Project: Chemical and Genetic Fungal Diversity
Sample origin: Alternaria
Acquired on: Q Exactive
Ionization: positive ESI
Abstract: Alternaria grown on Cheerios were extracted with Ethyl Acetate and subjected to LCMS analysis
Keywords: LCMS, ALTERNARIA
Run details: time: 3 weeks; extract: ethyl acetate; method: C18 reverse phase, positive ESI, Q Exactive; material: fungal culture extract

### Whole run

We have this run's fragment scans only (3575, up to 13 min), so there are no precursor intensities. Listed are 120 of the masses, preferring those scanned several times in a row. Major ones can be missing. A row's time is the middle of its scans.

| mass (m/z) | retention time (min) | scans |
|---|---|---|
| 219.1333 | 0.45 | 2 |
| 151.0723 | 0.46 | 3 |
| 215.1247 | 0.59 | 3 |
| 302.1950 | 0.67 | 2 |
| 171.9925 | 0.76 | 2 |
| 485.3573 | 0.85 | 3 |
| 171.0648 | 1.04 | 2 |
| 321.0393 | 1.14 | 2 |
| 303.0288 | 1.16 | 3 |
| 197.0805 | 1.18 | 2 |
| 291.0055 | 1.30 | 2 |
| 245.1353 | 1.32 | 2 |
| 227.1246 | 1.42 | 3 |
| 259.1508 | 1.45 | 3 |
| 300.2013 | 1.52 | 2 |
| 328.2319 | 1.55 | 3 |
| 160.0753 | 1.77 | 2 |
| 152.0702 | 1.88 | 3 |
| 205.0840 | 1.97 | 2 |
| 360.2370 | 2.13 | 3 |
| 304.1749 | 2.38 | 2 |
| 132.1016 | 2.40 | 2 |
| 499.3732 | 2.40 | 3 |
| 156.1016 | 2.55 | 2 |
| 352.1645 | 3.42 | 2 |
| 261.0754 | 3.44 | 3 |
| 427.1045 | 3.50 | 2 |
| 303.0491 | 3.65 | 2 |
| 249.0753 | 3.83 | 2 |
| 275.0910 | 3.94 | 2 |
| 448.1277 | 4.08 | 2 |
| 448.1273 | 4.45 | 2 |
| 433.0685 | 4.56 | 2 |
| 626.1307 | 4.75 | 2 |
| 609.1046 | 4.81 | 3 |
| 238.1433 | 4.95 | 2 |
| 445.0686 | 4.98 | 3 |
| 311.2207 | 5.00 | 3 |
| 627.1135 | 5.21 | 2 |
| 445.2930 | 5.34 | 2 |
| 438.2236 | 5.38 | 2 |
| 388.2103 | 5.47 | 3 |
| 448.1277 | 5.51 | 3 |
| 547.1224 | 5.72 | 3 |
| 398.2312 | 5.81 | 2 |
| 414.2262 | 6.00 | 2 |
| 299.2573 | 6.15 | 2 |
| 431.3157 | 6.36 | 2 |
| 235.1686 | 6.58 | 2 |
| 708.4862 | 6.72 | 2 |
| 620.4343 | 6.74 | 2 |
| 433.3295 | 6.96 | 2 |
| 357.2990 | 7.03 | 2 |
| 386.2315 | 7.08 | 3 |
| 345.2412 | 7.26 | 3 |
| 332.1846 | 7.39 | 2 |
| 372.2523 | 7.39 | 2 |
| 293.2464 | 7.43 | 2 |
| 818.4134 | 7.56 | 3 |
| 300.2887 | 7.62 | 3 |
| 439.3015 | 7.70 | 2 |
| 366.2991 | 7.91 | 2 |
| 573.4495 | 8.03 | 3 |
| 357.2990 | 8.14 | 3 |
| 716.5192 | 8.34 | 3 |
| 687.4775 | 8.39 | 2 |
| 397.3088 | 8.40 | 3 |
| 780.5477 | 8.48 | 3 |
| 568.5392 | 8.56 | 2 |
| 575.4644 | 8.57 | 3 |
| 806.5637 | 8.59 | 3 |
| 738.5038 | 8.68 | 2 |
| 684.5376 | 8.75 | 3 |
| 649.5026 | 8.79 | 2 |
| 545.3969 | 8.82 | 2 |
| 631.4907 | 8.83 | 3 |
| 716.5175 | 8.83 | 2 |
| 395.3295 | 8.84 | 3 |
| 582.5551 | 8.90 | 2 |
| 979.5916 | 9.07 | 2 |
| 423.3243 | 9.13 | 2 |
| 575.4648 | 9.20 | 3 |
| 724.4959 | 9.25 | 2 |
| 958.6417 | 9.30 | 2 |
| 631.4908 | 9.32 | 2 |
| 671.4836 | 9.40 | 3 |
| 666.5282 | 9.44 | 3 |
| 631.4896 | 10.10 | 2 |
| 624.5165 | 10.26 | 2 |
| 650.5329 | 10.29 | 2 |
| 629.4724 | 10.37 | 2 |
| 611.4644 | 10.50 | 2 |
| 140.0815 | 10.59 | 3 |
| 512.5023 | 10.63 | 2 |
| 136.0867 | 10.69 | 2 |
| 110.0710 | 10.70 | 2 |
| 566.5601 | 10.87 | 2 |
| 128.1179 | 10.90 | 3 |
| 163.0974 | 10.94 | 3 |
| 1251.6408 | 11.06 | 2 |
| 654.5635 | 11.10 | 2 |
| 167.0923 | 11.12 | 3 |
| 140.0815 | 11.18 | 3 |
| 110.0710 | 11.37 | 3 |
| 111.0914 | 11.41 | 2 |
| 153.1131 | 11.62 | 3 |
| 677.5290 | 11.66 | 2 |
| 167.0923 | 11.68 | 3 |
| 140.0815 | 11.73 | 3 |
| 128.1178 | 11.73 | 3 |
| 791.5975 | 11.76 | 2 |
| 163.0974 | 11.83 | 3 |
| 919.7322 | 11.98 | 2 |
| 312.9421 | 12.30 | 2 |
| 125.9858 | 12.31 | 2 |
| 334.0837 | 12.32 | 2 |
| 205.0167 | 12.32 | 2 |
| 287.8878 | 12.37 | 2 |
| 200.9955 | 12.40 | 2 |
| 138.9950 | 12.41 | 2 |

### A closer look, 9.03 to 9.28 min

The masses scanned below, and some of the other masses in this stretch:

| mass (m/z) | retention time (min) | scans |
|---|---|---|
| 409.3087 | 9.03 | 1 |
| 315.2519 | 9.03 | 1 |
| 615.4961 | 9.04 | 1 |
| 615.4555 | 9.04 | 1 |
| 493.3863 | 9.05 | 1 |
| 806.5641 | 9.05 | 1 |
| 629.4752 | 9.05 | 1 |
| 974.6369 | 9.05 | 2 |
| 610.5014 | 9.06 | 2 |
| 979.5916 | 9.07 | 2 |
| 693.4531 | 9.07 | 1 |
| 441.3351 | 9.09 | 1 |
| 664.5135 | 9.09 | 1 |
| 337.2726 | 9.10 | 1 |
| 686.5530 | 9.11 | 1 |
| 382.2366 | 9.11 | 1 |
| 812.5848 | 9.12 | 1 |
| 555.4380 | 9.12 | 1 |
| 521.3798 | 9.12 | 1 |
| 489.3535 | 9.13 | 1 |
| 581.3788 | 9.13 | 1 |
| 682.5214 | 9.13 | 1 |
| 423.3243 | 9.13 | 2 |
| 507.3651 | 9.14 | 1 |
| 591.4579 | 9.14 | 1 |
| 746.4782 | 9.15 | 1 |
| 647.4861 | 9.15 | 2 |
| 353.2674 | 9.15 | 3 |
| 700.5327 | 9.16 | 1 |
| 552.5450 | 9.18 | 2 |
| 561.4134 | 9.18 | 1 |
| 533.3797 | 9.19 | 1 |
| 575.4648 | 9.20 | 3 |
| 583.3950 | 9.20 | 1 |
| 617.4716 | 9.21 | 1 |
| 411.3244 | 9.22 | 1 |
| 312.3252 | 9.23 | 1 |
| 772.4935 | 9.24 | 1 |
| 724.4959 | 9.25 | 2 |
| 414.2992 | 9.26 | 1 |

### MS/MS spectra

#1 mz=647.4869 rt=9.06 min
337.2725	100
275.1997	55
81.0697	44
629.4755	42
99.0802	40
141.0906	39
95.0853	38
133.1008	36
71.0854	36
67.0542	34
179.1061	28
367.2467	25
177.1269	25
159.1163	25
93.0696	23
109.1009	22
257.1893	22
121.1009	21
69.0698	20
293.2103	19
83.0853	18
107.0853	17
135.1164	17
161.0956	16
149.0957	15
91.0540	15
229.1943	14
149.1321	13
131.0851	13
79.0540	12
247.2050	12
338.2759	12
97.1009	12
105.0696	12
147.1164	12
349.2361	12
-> Tentative composition C39H67O7+. This ion alone may not settle the call. Confidence 0.60.
Fragment ions: 67.0542: C5H7+ | 69.0698: C5H9+ | 71.0854: C5H11+ | 79.0540: C6H7+ | 81.0697: C6H9+ | 83.0853: C6H11+ | 91.0540: C7H7+ | 93.0696: C7H9+ | 95.0853: C7H11+ | 97.1009: C7H13+ | 99.0802: C6H11O+ | 105.0696: C8H9+ | 107.0853: C8H11+ | 109.1009: C8H13+ | 131.0851: C10H11+ | 133.1008: C10H13+ | 135.1164: C10H15+ | 141.0906: C8H13O2+ | 147.1164: C11H15+ | 149.0957: C10H13O+ | 149.1321: C11H17+ | 159.1163: C12H15+ | 161.0956: C11H13O+ | 177.1269: C12H17O+ | 179.1061: C11H15O2+ | 229.1943: C17H25+ | 247.2050: C17H27O+ | 257.1893: C18H25O+ | 275.1997: C18H27O2+ | 293.2103: C18H29O3+ | 337.2725: C21H37O3+ | 349.2361: C21H33O4+ | 367.2467: C21H35O5+ | 629.4755: C39H65O6+ loss of H2O

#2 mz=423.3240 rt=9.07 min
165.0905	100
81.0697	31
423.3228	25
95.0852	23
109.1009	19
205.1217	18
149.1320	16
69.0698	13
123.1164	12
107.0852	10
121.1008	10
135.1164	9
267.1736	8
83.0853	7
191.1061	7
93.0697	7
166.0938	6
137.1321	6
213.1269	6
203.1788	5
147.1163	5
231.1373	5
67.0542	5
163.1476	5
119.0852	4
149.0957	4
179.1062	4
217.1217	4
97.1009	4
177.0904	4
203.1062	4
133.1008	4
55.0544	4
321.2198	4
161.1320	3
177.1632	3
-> Composition C29H43O2+; not identified further. Confidence 1.00.
Fragment ions: 67.0542: C5H7+ | 69.0698: C5H9+ | 81.0697: C6H9+ | 83.0853: C6H11+ | 93.0697: C7H9+ | 95.0852: C7H11+ | 107.0852: C8H11+ | 109.1009: C8H13+ | 119.0852: C9H11+ | 123.1164: C9H15+ | 135.1164: C10H15+ | 137.1321: C10H17+ | 147.1163: C11H15+ | 149.0957: C10H13O+ | 149.1320: C11H17+ | 163.1476: C12H19+ | 165.0905: C10H13O2+ | 179.1062: C11H15O2+ | 191.1061: C12H15O2+ | 203.1788: C15H23+ | 205.1217: C13H17O2+ | 213.1269: C15H17O+ | 217.1217: C14H17O2+ | 231.1373: C15H19O2+ loss of C14H24 | 267.1736: C19H23O+ loss of C10H20O | 423.3228: C29H43O2+ (precursor)

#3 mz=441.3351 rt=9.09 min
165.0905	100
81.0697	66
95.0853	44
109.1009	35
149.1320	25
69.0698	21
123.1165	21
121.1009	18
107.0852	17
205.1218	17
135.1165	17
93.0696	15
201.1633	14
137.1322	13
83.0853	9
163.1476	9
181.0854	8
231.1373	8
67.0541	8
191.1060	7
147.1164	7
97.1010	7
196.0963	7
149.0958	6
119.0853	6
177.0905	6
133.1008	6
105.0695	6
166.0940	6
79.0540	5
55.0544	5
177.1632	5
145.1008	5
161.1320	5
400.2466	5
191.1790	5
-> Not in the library, but it fragments like Alpha-Boswellic acid (CC1(C)CCC2(C)CCC3(C)C(=CCC4C5(C)CCC(O)C(C)(C(=O)O)C5CCC43C)C2C1) offset by -16.0313 = -CH4. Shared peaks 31, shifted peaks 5. Ion C29H45O3+, neutral C29H44O3. Treat the relationship as a lead only.
Fragment ions: 55.0544: C4H7+ | 67.0541: C5H7+ | 69.0698: C5H9+ | 79.0540: C6H7+ | 81.0697: C6H9+ | 83.0853: C6H11+ | 93.0696: C7H9+ | 95.0853: C7H11+ | 97.1010: C7H13+ | 105.0695: C8H9+ | 107.0852: C8H11+ | 109.1009: C8H13+ | 119.0853: C9H11+ | 123.1165: C9H15+ | 133.1008: C10H13+ | 135.1165: C10H15+ | 137.1322: C10H17+ | 145.1008: C11H13+ | 147.1164: C11H15+ | 149.1320: C11H17+ | 161.1320: C12H17+ | 163.1476: C12H19+ | 177.0905: C11H13O2+ | 177.1632: C13H21+ | 191.1060: C12H15O2+ | 191.1790: C14H23+ | 201.1633: C15H21+ | 205.1218: C13H17O2+

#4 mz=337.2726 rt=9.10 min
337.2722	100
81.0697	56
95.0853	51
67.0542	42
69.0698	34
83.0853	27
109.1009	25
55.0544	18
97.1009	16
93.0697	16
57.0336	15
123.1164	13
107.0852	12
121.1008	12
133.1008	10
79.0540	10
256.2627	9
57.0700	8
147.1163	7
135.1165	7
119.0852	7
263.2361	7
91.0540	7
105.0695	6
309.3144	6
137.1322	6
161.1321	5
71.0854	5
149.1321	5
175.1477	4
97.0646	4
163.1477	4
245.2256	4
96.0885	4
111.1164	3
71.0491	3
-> Composition C21H37O3+; not identified further. Confidence 1.00.
Fragment ions: 55.0544: C4H7+ | 57.0336: C3H5O+ | 57.0700: C4H9+ | 67.0542: C5H7+ | 69.0698: C5H9+ | 71.0491: C4H7O+ | 71.0854: C5H11+ | 79.0540: C6H7+ | 81.0697: C6H9+ | 83.0853: C6H11+ | 91.0540: C7H7+ | 93.0697: C7H9+ | 95.0853: C7H11+ | 97.0646: C6H9O+ | 97.1009: C7H13+ | 105.0695: C8H9+ | 107.0852: C8H11+ | 109.1009: C8H13+ | 111.1164: C8H15+ | 119.0852: C9H11+ | 123.1164: C9H15+ | 133.1008: C10H13+ | 135.1165: C10H15+ | 137.1322: C10H17+ | 147.1163: C11H15+ loss of C10H22O3 | 149.1321: C11H17+ loss of C10H20O3 | 161.1321: C12H17+ loss of C9H20O3 | 163.1477: C12H19+ loss of C9H18O3 | 175.1477: C13H19+ loss of C8H18O3 | 245.2256: C18H29+ loss of C3H8O3 | 263.2361: C18H31O+ loss of C3H6O2 | 337.2722: C21H37O3+ (precursor)

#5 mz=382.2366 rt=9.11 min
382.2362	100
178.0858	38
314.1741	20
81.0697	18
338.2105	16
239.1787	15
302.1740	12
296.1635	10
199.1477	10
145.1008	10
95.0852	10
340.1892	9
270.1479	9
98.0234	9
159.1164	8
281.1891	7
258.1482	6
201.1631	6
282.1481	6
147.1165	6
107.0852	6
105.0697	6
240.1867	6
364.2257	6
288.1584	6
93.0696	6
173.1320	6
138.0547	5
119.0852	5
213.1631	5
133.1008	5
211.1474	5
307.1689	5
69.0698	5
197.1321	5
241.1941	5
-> Composition C24H32NO3+; not identified further. Confidence 0.99.
Fragment ions: 69.0698: C5H9+ | 81.0697: C6H9+ | 93.0696: C7H9+ | 95.0852: C7H11+ | 98.0234: C4H4NO2+ | 105.0697: C8H9+ | 107.0852: C8H11+ | 119.0852: C9H11+ | 133.1008: C10H13+ | 138.0547: C7H8NO2+ | 145.1008: C11H13+ | 147.1165: C11H15+ | 159.1164: C12H15+ | 173.1320: C13H17+ | 178.0858: C10H12NO2+ | 197.1321: C15H17+ loss of C9H15NO3 | 199.1477: C15H19+ loss of C9H13NO3 | 201.1631: C15H21+ loss of C9H11NO3 | 211.1474: C16H19+ loss of C8H13NO3 | 213.1631: C16H21+ loss of C8H11NO3 | 239.1787: C18H23+ loss of C6H9NO3 | 240.1867: C18H24+• | 241.1941: C18H25+ loss of C6H7NO3 | 258.1482: C16H20NO2+ loss of C8H12O | 270.1479: C17H20NO2+ loss of C7H12O | 281.1891: C20H25O+ loss of C4H7NO2 | 282.1481: C18H20NO2+ loss of C6H12O | 288.1584: C17H22NO3+ loss of C7H10 | 296.1635: C19H22NO2+ loss of C5H10O | 302.1740: C18H24NO3+ loss of C6H8 | 307.1689: C21H23O2+ loss of C3H9NO | 314.1741: C19H24NO3+ loss of C5H8 | 338.2105: C22H28NO2+ loss of C2H4O | 340.1892: C21H26NO3+ loss of C3H6 | 364.2257: C24H30NO2+ loss of H2O | 382.2362: C24H32NO3+ (precursor)
Chance of each structure for C24H33NO4 [M+H-H2O]+: 11% CC=CC=CC1C=CC2CC(C)CCC2C1(C)C(=O)c1c(O)[nH]c(C(C)O)c1O | 89% other

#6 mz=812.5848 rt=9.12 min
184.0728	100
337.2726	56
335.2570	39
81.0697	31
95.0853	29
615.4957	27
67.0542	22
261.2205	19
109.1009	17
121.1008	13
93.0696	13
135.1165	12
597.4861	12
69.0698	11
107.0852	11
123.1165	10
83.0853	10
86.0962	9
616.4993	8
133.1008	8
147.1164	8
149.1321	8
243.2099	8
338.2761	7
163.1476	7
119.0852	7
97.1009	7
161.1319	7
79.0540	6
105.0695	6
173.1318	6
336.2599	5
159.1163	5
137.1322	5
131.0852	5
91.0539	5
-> Small ions: 173.1318 C13H17+, 163.1476 C12H19+, 161.1319 C12H17+, 159.1163 C12H15+, 149.1321 C11H17+, 147.1164 C11H15+, 135.1165 C10H15+, 133.1008 C10H13+, 123.1165 C9H15+, 119.0852 C9H11+, 109.1009 C8H13+, 107.0852 C8H11+, 105.0695 C8H9+, 97.1009 C7H13+, 95.0853 C7H11+, 93.0696 C7H9+, 86.0962 C5H12N+, 83.0853 C6H11+, 81.0697 C6H9+, 79.0540 C6H7+, 69.0698 C5H9+, 67.0542 C5H7+.

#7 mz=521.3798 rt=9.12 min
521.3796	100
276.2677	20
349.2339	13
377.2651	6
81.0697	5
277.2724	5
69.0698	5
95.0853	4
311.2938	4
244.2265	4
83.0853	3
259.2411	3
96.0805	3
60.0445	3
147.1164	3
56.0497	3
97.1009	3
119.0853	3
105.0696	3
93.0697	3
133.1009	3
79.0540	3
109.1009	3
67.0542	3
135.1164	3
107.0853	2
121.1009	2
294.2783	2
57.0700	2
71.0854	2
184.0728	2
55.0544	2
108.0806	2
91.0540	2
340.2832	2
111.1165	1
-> Small ions: 147.1164 C11H15+, 135.1164 C10H15+, 133.1009 C10H13+, 119.0853 C9H11+, 111.1165 C8H15+, 109.1009 C8H13+, 108.0806 C7H10N+, 107.0853 C8H11+, 105.0696 C8H9+, 97.1009 C7H13+, 96.0805 C6H10N+, 95.0853 C7H11+, 93.0697 C7H9+, 91.0540 C7H7+, 83.0853 C6H11+, 81.0697 C6H9+, 79.0540 C6H7+, 71.0854 C5H11+, 69.0698 C5H9+, 67.0542 C5H7+, 60.0445 C2H6NO+, 57.0700 C4H9+, 56.0497 C3H6N+, 55.0544 C4H7+.

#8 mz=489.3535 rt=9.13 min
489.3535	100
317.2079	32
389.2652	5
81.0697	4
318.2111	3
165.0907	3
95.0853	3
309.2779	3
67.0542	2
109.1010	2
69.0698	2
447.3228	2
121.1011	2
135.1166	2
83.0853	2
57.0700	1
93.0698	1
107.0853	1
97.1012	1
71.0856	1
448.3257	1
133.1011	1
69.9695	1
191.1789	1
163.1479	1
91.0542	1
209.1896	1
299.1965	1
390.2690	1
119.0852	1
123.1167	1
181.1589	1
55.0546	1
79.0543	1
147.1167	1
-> Composition C28H50NaO5+; not identified further. This ion alone may not settle the call. Confidence 0.93.
Fragment ions: 67.0542: C5H7+ | 69.0698: C5H9+ | 81.0697: C6H9+ | 83.0853: C6H11+ | 95.0853: C7H11+ | 109.1010: C8H13+ | 135.1166: C10H15+ | 165.0907: C10H13O2+ | 309.2779: C20H37O2+ loss of C8H13NaO3 | 317.2079: C18H30NaO3+ loss of C10H20O2 | 389.2652: C22H38NaO4+ loss of C6H12O | 489.3535: C28H50NaO5+ (precursor)

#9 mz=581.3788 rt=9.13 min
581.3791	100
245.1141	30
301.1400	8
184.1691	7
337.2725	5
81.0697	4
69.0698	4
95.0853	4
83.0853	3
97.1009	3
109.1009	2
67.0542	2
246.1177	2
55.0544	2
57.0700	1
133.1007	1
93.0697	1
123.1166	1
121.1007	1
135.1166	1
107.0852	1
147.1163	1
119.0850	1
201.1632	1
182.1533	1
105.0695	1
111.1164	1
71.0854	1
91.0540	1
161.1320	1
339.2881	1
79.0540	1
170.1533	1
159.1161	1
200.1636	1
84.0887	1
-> Ion C34H54NaO6+, likely [M+Na]+ of C34H54O6; structure open. Confidence 0.93.
Fragment ions: 55.0544: C4H7+ | 57.0700: C4H9+ | 67.0542: C5H7+ | 69.0698: C5H9+ | 81.0697: C6H9+ | 83.0853: C6H11+ | 93.0697: C7H9+ | 95.0853: C7H11+ | 97.1009: C7H13+ | 109.1009: C8H13+ | 123.1166: C9H15+ | 133.1007: C10H13+ | 245.1141: C13H18NaO3+ | 301.1400: C16H22NaO4+ | 337.2725: C21H37O3+ | 581.3791: C34H54NaO6+ (precursor)

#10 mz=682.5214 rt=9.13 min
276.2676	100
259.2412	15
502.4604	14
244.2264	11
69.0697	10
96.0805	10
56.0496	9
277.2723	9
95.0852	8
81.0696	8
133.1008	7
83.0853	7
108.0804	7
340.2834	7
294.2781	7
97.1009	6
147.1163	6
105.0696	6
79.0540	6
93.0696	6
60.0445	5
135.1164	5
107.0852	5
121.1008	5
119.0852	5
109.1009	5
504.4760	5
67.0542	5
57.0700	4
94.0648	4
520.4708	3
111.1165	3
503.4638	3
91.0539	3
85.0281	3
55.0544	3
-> Ion C39H72NO8+, likely [M+H-H2O]+ of C39H73NO9; structure open. Confidence 0.93.
Fragment ions: 56.0496: C3H6N+ | 57.0700: C4H9+ | 60.0445: C2H6NO+ | 67.0542: C5H7+ | 69.0697: C5H9+ | 79.0540: C6H7+ | 81.0696: C6H9+ | 83.0853: C6H11+ | 93.0696: C7H9+ | 95.0852: C7H11+ | 96.0805: C6H10N+ | 97.1009: C7H13+ | 105.0696: C8H9+ | 107.0852: C8H11+ | 108.0804: C7H10N+ | 109.1009: C8H13+ | 119.0852: C9H11+ | 133.1008: C10H13+ | 135.1164: C10H15+ | 147.1163: C11H15+ | 244.2264: C14H30NO2+ | 259.2412: C19H31+ | 276.2676: C19H34N+ | 294.2781: C19H36NO+ | 340.2834: C20H38NO3+ | 502.4604: C33H60NO2+ loss of C6H12O6 | 504.4760: C33H62NO2+ loss of C6H10O6

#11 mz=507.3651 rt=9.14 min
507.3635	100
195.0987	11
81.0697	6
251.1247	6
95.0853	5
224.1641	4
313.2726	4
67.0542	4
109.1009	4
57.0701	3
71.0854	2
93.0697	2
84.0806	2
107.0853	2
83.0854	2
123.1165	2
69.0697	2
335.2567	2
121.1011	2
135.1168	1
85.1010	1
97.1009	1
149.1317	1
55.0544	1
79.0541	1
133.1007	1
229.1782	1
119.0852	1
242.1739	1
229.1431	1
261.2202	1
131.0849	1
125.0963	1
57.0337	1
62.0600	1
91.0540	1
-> Small ions: 149.1317 C11H17+, 135.1168 C10H15+, 133.1007 C10H13+, 131.0849 C10H11+, 123.1165 C9H15+, 119.0852 C9H11+, 109.1009 C8H13+, 107.0853 C8H11+, 97.1009 C7H13+, 95.0853 C7H11+, 93.0697 C7H9+, 91.0540 C7H7+, 85.1010 C6H13+, 84.0806 C5H10N+, 83.0854 C6H11+, 81.0697 C6H9+, 79.0541 C6H7+, 71.0854 C5H11+, 69.0697 C5H9+, 67.0542 C5H7+, 62.0600 C2H8NO+, 57.0701 C4H9+, 57.0337 C3H5O+, 55.0544 C4H7+. Often a marker: 84.0806 (lysine or pipecolate immonium); isomers are possible.

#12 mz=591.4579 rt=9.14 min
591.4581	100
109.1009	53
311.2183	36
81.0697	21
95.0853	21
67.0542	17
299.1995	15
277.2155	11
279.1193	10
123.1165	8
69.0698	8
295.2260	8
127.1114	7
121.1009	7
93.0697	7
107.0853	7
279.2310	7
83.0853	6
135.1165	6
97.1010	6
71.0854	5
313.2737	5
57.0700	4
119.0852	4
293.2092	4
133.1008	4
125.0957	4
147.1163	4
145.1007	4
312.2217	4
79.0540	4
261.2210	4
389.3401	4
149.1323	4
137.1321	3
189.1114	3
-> Small ions: 149.1323 C11H17+, 147.1163 C11H15+, 145.1007 C11H13+, 137.1321 C10H17+, 135.1165 C10H15+, 133.1008 C10H13+, 127.1114 C8H15O+, 125.0957 C8H13O+, 123.1165 C9H15+, 119.0852 C9H11+, 109.1009 C8H13+, 107.0853 C8H11+, 97.1010 C7H13+, 95.0853 C7H11+, 93.0697 C7H9+, 83.0853 C6H11+, 81.0697 C6H9+, 79.0540 C6H7+, 71.0854 C5H11+, 69.0698 C5H9+, 67.0542 C5H7+, 57.0700 C4H9+. Candidate ion formulas, none certain: C34H64NaO6+ 0.13.

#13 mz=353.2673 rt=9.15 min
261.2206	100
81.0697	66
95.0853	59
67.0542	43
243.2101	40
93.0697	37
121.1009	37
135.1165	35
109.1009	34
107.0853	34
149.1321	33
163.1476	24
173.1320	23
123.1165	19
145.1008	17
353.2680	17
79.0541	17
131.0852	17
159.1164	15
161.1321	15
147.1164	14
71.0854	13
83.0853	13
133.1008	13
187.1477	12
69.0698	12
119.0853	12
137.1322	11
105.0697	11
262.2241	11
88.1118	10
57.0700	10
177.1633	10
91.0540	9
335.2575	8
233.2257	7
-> Composition C21H37O4+; not identified further. Confidence 1.00.
Fragment ions: 57.0700: C4H9+ | 67.0542: C5H7+ | 69.0698: C5H9+ | 71.0854: C5H11+ | 79.0541: C6H7+ | 81.0697: C6H9+ | 83.0853: C6H11+ | 91.0540: C7H7+ | 93.0697: C7H9+ | 95.0853: C7H11+ | 105.0697: C8H9+ | 107.0853: C8H11+ | 109.1009: C8H13+ | 119.0853: C9H11+ | 123.1165: C9H15+ | 131.0852: C10H11+ | 133.1008: C10H13+ | 135.1165: C10H15+ | 137.1322: C10H17+ | 145.1008: C11H13+ | 147.1164: C11H15+ | 149.1321: C11H17+ | 159.1164: C12H15+ | 161.1321: C12H17+ loss of C9H20O4 | 163.1476: C12H19+ loss of C9H18O4 | 173.1320: C13H17+ | 177.1633: C13H21+ loss of C8H16O4 | 187.1477: C14H19+ | 233.2257: C17H29+ loss of C4H8O4 | 243.2101: C18H27+ | 261.2206: C18H29O+ loss of C3H8O3 | 335.2575: C21H35O3+ loss of H2O | 353.2680: C21H37O4+ (precursor)

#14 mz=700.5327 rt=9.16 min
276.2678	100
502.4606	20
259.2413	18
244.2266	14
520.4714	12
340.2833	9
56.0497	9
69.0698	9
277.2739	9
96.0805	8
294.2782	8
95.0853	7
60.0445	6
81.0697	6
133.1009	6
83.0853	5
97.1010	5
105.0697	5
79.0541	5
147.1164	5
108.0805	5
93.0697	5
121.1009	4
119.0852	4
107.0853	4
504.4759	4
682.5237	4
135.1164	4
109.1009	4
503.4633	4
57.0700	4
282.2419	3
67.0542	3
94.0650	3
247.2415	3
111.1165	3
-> Comes out with scan 10, and together they fit one molecule, C39H73NO9, as [M+H-H2O]+ there and [M+H]+ here. Likely the lipid HexCer 33:2;O3 (C39H73NO9, [M+H]+). Confidence 0.90.
Fragment ions: 56.0497: C3H6N+ | 60.0445: C2H6NO+ | 69.0698: C5H9+ | 79.0541: C6H7+ | 81.0697: C6H9+ | 83.0853: C6H11+ | 93.0697: C7H9+ | 95.0853: C7H11+ | 96.0805: C6H10N+ | 97.1010: C7H13+ | 105.0697: C8H9+ | 107.0853: C8H11+ | 108.0805: C7H10N+ | 109.1009: C8H13+ | 119.0852: C9H11+ | 133.1009: C10H13+ | 135.1164: C10H15+ | 147.1164: C11H15+ | 244.2266: C14H30NO2+ | 259.2413: C19H31+ | 276.2678: C19H34N+ | 294.2782: C19H36NO+ | 340.2833: C20H38NO3+ | 502.4606: C33H60NO2+ loss of C6H14O7 | 504.4759: C33H62NO2+ loss of C6H12O7 | 520.4714: C33H62NO3+ loss of C6H12O6 | 682.5237: C39H72NO8+ loss of H2O

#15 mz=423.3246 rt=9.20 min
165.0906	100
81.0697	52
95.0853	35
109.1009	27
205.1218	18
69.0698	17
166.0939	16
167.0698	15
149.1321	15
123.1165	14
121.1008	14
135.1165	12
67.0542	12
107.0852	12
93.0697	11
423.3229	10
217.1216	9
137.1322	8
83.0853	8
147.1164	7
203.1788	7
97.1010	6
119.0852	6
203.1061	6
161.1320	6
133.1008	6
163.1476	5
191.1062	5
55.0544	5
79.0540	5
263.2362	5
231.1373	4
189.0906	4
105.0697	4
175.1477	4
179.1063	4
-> Composition C29H43O2+; not identified further. Confidence 1.00.
Fragment ions: 55.0544: C4H7+ | 67.0542: C5H7+ | 69.0698: C5H9+ | 79.0540: C6H7+ | 81.0697: C6H9+ | 83.0853: C6H11+ | 93.0697: C7H9+ | 95.0853: C7H11+ | 97.1010: C7H13+ | 105.0697: C8H9+ | 107.0852: C8H11+ | 109.1009: C8H13+ | 119.0852: C9H11+ | 123.1165: C9H15+ | 133.1008: C10H13+ | 135.1165: C10H15+ | 137.1322: C10H17+ | 147.1164: C11H15+ | 149.1321: C11H17+ | 161.1320: C12H17+ | 163.1476: C12H19+ | 165.0906: C10H13O2+ | 189.0906: C12H13O2+ | 191.1062: C12H15O2+ | 203.1061: C13H15O2+ | 203.1788: C15H23+ | 205.1218: C13H17O2+ | 217.1216: C14H17O2+ | 231.1373: C15H19O2+ loss of C14H24 | 263.2362: C18H31O+ loss of C11H12O | 423.3229: C29H43O2+ (precursor)

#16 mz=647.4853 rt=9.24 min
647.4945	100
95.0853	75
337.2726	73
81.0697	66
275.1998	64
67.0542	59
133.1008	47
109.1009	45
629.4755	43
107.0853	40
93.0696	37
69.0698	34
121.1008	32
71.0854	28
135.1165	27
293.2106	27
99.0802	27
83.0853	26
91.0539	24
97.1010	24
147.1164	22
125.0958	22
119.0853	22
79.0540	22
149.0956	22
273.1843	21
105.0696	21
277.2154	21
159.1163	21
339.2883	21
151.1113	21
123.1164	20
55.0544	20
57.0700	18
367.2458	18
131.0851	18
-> Mass differences fit H2O to 629.4755. Candidate ion formulas, none certain: C39H67O7+ 0.88. The first would be C39H66O7 as [M+H]+. If C39H67O7+: fragment formulas: 629.4755 C39H65O6+, 367.2458 C21H35O5+, 339.2883 C21H39O3+, 337.2726 C21H37O3+, 293.2106 C18H29O3+, 277.2154 C18H29O2+, 275.1998 C18H27O2+, 273.1843 C18H25O2+, 159.1163 C12H15+, 151.1113 C10H15O+, 149.0956 C10H13O+, 147.1164 C11H15+, 135.1165 C10H15+, 133.1008 C10H13+, 131.0851 C10H11+, 125.0958 C8H13O+, 123.1164 C9H15+, 119.0853 C9H11+, 109.1009 C8H13+, 107.0853 C8H11+, 105.0696 C8H9+, 99.0802 C6H11O+, 97.1010 C7H13+, 95.0853 C7H11+, 93.0696 C7H9+, 91.0539 C7H7+, 83.0853 C6H11+, 81.0697 C6H9+, 79.0540 C6H7+, 71.0854 C5H11+, 69.0698 C5H9+, 67.0542 C5H7+, 57.0700 C4H9+, 55.0544 C4H7+.

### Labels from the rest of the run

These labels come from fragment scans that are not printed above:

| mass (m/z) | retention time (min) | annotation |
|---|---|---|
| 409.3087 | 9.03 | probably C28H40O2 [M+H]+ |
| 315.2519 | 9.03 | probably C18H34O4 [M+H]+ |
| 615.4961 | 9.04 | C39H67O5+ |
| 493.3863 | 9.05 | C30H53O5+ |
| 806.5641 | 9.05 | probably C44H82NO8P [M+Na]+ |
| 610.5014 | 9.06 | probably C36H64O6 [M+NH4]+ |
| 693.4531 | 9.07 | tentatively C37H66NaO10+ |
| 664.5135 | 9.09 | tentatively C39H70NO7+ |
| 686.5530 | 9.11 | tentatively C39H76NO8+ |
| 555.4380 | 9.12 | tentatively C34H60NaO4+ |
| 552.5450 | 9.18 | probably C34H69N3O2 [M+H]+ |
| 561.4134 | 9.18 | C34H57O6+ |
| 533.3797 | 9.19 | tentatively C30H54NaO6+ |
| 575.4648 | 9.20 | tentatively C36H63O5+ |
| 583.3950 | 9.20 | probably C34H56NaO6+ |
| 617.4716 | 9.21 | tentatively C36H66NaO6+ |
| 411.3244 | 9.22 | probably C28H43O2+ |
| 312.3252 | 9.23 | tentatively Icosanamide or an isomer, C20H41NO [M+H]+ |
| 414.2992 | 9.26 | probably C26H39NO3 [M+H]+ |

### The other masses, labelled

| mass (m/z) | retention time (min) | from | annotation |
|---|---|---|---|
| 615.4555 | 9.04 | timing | probably [M+Na]+ of the molecule that gives 610.5014 (C36H64O6) |
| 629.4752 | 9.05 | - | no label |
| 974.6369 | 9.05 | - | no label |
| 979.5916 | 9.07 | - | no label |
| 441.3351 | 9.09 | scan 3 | C29H45O3+ |
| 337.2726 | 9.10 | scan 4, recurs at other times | C21H37O3+ (perhaps background, or a peak's tail) |
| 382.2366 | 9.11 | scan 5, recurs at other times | C24H32NO3+ (perhaps background, or a peak's tail) |
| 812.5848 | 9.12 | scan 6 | no label |
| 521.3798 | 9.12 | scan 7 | no label |
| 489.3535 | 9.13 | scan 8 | probably C28H50NaO5+ |
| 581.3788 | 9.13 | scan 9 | probably C34H54O6 [M+Na]+ |
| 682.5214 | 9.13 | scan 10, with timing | probably [M+H-H2O]+ of the molecule that gives 700.5327 (likely HexCer 33:2;O3) |
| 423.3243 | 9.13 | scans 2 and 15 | C29H43O2+ |
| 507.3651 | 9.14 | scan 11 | no label |
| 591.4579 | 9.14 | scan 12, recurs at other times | no label (perhaps background, or a peak's tail) |
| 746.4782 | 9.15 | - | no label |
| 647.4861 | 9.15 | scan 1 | tentatively C39H67O7+ |
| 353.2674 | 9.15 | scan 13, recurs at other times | C21H37O4+ (perhaps background, or a peak's tail) |
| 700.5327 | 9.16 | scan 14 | likely HexCer 33:2;O3, C39H73NO9 [M+H]+ |
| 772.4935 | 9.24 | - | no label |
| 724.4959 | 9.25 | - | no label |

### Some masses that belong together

- At 9.06 min, 2 masses probably come from one molecule, C36H64O6: 610.5014 [M+NH4]+ and 615.4555 [M+Na]+.
- At 9.16 min, 2 masses probably come from one molecule, likely HexCer 33:2;O3 (C39H73NO9): 700.5327 [M+H]+ and 682.5214 [M+H-H2O]+.